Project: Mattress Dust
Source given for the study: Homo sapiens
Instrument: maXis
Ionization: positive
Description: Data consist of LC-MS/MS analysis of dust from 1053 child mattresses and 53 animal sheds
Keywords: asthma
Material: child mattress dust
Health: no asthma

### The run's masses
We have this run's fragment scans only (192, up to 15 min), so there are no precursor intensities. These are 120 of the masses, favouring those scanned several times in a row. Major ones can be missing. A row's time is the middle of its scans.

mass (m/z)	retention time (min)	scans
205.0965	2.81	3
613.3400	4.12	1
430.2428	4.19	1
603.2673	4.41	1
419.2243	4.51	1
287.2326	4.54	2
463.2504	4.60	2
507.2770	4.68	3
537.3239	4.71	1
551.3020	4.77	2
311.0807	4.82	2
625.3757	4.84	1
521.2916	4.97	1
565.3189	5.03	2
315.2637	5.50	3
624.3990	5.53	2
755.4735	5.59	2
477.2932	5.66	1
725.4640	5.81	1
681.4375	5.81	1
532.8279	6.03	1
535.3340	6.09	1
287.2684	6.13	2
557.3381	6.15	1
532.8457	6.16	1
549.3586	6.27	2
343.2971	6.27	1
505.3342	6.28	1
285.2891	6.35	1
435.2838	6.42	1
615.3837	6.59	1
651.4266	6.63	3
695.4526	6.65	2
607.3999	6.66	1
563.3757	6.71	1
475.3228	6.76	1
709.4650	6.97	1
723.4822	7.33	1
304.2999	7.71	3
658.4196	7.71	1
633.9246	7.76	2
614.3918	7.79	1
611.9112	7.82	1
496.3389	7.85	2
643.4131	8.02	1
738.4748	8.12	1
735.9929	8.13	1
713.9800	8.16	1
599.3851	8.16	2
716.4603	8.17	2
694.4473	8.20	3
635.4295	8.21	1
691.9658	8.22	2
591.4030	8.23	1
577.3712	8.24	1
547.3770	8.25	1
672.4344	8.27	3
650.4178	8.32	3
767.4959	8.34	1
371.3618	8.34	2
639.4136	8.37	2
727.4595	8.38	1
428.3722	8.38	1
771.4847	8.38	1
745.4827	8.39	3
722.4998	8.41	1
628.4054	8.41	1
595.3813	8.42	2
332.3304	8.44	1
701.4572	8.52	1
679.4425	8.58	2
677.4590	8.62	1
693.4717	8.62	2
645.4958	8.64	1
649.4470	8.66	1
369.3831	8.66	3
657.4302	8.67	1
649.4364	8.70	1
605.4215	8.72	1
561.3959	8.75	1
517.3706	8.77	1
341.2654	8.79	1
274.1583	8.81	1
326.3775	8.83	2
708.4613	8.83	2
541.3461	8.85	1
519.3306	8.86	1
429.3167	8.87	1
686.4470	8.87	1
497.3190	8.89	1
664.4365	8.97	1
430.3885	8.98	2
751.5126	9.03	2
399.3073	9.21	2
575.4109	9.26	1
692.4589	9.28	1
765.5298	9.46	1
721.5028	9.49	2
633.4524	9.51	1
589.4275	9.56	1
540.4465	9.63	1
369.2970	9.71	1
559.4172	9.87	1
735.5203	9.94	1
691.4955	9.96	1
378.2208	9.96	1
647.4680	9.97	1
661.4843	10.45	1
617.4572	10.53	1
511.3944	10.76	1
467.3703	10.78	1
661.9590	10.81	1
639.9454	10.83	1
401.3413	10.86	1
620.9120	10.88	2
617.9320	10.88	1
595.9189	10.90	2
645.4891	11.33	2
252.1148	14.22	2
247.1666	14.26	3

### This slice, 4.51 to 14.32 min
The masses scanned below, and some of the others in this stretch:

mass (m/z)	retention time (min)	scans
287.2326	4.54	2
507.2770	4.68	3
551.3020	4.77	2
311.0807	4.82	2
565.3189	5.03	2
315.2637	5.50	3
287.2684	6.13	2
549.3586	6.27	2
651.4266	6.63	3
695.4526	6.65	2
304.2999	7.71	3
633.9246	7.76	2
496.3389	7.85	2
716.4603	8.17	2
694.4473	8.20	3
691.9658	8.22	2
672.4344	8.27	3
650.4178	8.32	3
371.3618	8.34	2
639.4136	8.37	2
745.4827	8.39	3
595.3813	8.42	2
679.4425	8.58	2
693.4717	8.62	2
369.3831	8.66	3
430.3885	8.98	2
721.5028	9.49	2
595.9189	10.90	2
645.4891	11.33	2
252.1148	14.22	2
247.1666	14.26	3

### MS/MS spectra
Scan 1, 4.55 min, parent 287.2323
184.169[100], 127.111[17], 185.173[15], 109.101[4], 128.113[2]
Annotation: [M+H]+ of C15H30N2O3, probably carboxymethyl-dimethyl-[3-(octanoylamino)propyl]azanium, CCCCCCCC(=O)NCCC[N+](C)(C)CC(=O)[O-].
Structure candidates for C15H30N2O3 [M+H]+, most likely first: carboxymethyl-dimethyl-[3-(octanoylamino)propyl]azanium, CCCCCCCC(=O)NCCC[N+](C)(C)CC(=O)[O-] (0.82) | something else (0.18)
Annotated peaks: 109.101 C8H13+ | 127.111 C8H15O+ (*C(=O)CCCCCCC) | 184.169 C11H22NO+ (*CCCNC(=O)CCCCCCC)

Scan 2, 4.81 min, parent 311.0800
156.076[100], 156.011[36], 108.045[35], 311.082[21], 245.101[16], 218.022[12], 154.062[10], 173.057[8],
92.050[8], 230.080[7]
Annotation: [M+H]+ of C12H14N4O4S, probably Sulfadimethoxine, COc1cc(NS(=O)(=O)c2ccc(N)cc2)nc(OC)n1. Likely class: Benzene and substituted derivatives.
Structure candidates for C12H14N4O4S [M+H]+, most likely first: Sulfadimethoxine, COc1cc(NS(=O)(=O)c2ccc(N)cc2)nc(OC)n1 (0.79) | sulphamoprine, COc1cc(OC)nc(NS(=O)(=O)c2ccc(N)cc2)n1 (0.09) | Sulfadoxine, COc1ncnc(NS(=O)(=O)c2ccc(N)cc2)c1OC (0.05) | something else (0.07)
Annotated peaks: 92.050 C6H6N+ (*c1ccc(N)cc1) | 108.045 C6H6NO+ | 154.062 C6H8N3O2+ (*Nc1cc(OC)nc(OC)n1) | 156.011 C6H6NO2S+ (*S(=O)(=O)c1ccc(N)cc1) | 156.076 C6H10N3O2+ (*Nc1cc(OC)nc(OC)n1) | 173.057 C6H9N2O4+ | 245.101 C12H13N4O2+ (H2O2S lost) | 311.082 precursor

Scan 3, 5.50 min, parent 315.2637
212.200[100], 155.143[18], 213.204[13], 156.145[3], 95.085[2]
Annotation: [M+H]+ of C17H34N2O3; best candidate, uncertain: 2-[3-(decanoylamino)propyl-dimethylazaniumyl]acetate, CCCCCCCCCC(=O)NCCC[N+](C)(C)CC(=O)[O-].
Structure candidates for C17H34N2O3 [M+H]+, most likely first: 2-[3-(decanoylamino)propyl-dimethylazaniumyl]acetate, CCCCCCCCCC(=O)NCCC[N+](C)(C)CC(=O)[O-] (0.54) | something else (0.46)
Annotated peaks: 155.143 C10H19O+ | 212.200 C13H26NO+

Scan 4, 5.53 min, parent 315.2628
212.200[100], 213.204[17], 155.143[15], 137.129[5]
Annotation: [M+H]+ of C17H34N2O3; best candidate, uncertain: 2-[3-(decanoylamino)propyl-dimethylazaniumyl]acetate, CCCCCCCCCC(=O)NCCC[N+](C)(C)CC(=O)[O-].
Structure candidates for C17H34N2O3 [M+H]+, most likely first: 2-[3-(decanoylamino)propyl-dimethylazaniumyl]acetate, CCCCCCCCCC(=O)NCCC[N+](C)(C)CC(=O)[O-] (0.54) | something else (0.46)
Annotated peaks: 155.143 C10H19O+ | 212.200 C13H26NO+

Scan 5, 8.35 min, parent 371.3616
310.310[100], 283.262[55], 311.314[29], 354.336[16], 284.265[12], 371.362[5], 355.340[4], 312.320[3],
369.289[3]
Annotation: Ion C22H47N2O2+, likely [M+H]+ of C22H46N2O2; structure open.
Annotated peaks: 283.262 C18H35O2+ (C4H12N2 lost) | 310.310 C20H40NO+ (C2H7NO lost) | 354.336 C22H44NO2+ (NH3 lost) | 371.362 precursor

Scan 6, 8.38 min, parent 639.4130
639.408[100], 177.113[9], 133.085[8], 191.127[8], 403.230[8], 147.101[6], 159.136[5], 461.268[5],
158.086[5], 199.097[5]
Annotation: Tentatively Nonoxynol-9, CCCCCCCCCc1ccc(OCCOCCOCCOCCOCCOCCOCCOCCOCCO)cc1 or a related isomer (C33H60O10, [M+Na]+). A better scan would help confirm this.
Structure candidates for C33H60O10 [M+Na]+, most likely first: Nonoxynol-9, CCCCCCCCCc1ccc(OCCOCCOCCOCCOCCOCCOCCOCCOCCO)cc1 (0.32) | CCCCCCCCCc1ccccc1OCCOCCOCCOCCOCCOCCOCCOCCOCCO (0.04) | something else (0.64)
Annotated peaks: 147.101 C7H15O3+ | 159.136 C9H19O2+ | 191.127 C9H19O4+ | 199.097 C10H15O4+ | 461.268 C21H42NaO9+ | 639.408 precursor

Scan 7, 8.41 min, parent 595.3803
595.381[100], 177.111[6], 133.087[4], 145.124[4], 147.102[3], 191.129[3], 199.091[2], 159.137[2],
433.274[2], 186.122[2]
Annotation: Likely CC(C)CCC(O)C(C)C1C(OC2OC(CO)C(O)C(O)C2O)CC2C3CC=C4CC(O)CCC4(C)C3CC(=O)C21C or a close isomer (C33H54O9, [M+H]+). A better scan would help confirm this.
Annotated peaks: 145.124 C8H17O2+ | 147.102 C7H15O3+ | 159.137 C9H19O2+ | 191.129 C9H19O4+ | 595.381 precursor

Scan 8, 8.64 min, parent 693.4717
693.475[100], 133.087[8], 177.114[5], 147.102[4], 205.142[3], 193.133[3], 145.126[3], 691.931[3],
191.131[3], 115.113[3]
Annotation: Ion C34H70NaO12+, likely [M+Na]+ of C34H70O12; structure open. Another ion of the same compound would help confirm this.
Annotated peaks: 115.113 C7H15O+ | 147.102 C7H15O3+ | 205.142 C10H21O4+ | 693.475 precursor

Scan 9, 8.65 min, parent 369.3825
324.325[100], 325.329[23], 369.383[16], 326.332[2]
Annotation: Likely Stearamidopropyl dimethylamine, CCCCCCCCCCCCCCCCCC(=O)NCCCN(C)C or a close isomer (C23H48N2O, [M+H]+). Likely class: Fatty Acyls.
Annotated peaks: 324.325 C21H42NO+ (C2H7N lost) | 369.383 precursor

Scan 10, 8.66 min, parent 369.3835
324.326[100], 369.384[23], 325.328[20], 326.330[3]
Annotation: Likely Stearamidopropyl dimethylamine, CCCCCCCCCCCCCCCCCC(=O)NCCCN(C)C or a close isomer (C23H48N2O, [M+H]+). Likely class: Fatty Acyls.
Annotated peaks: 324.326 C21H42NO+ (C2H7N lost) | 369.384 precursor

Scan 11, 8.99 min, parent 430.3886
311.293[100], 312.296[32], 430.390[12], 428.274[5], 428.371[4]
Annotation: Tentatively bis(2-hydroxyethyl)-methyl-(2-octadecanoyloxyethyl)azanium, CCCCCCCCCCCCCCCCCC(=O)OCC[N+](C)(CCO)CCO or a related isomer (C25H52NO4, [M]+).
Annotated peaks: 311.293 C20H39O2+ | 430.390 precursor

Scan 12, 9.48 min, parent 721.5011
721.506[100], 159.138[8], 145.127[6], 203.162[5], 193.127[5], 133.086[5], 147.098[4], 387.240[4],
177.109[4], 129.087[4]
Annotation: Ion formula probably C36H74NaO12+. Another ion of the same compound would help confirm this.

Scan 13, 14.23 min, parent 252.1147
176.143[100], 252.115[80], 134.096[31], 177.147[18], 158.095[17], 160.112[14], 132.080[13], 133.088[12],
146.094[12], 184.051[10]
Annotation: Ranked ion formulas (unconfirmed): C14H19ClNO+ 0.26.

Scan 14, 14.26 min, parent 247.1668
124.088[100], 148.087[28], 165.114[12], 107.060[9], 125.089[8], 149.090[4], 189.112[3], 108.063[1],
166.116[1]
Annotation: Ion formula probably C12H19N6+.
Annotated peaks: 107.060 C6H7N2+ | 124.088 C6H10N3+ | 148.087 C8H10N3+ (C4H9N3 lost) | 165.114 C8H13N4+ (C4H6N2 lost)

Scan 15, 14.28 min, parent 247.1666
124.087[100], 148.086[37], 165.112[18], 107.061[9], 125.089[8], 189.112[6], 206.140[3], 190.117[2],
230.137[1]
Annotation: Ion formula probably C12H19N6+.
Annotated peaks: 107.061 C6H7N2+ | 124.087 C6H10N3+ | 148.086 C8H10N3+ (C4H9N3 lost) | 165.112 C8H13N4+ (C4H6N2 lost) | 189.112 C10H13N4+ (C2H6N2 lost)

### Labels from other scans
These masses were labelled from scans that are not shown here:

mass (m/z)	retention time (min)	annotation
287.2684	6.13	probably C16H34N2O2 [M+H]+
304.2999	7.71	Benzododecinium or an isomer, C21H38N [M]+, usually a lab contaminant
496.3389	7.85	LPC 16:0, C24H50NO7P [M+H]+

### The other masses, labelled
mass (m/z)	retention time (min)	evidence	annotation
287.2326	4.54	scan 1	likely carboxymethyl-dimethyl-[3-(octanoylamino)propyl]azanium, C15H30N2O3 [M+H]+, usually a lab contaminant
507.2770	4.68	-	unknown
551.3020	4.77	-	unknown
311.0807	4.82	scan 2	likely Sulfadimethoxine, C12H14N4O4S [M+H]+, often an added standard
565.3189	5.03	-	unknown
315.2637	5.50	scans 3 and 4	tentatively 2-[3-(decanoylamino)propyl-dimethylazaniumyl]acetate, C17H34N2O3 [M+H]+, usually a lab contaminant
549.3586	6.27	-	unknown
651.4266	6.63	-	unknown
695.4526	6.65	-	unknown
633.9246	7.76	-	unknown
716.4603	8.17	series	likely an ethoxylated polymer, in a series with steps of C2H4O
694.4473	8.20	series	likely an ethoxylated polymer, in a series with steps of C2H4O
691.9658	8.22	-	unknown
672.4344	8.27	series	likely an ethoxylated polymer, in a series with steps of C2H4O
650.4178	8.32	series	likely an ethoxylated polymer, in a series with steps of C2H4O
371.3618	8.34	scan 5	probably C22H46N2O2 [M+H]+
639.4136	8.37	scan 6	tentatively Nonoxynol-9 or an isomer, C33H60O10 [M+Na]+, usually a lab contaminant
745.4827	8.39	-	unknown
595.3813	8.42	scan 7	likely CC(C)CCC(O)C(C)C1C(OC2OC(CO)C(O)C(O)C2O)CC2C3CC=C4CC(O)CCC4(C)C3CC(=O)C21C or an isomer, C33H54O9 [M+H]+
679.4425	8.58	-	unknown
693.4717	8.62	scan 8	probably C34H70O12 [M+Na]+, in a PEG-type series, so probably a contaminant
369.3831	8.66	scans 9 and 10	likely Stearamidopropyl dimethylamine or an isomer, C23H48N2O [M+H]+, usually a lab contaminant
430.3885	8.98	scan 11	tentatively bis(2-hydroxyethyl)-methyl-(2-octadecanoyloxyethyl)azanium or an isomer, C25H52NO4 [M]+, usually a lab contaminant
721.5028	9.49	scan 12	tentatively C36H74NaO12+
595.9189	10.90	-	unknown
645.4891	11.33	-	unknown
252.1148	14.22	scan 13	unknown
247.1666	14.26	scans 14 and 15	tentatively C12H19N6+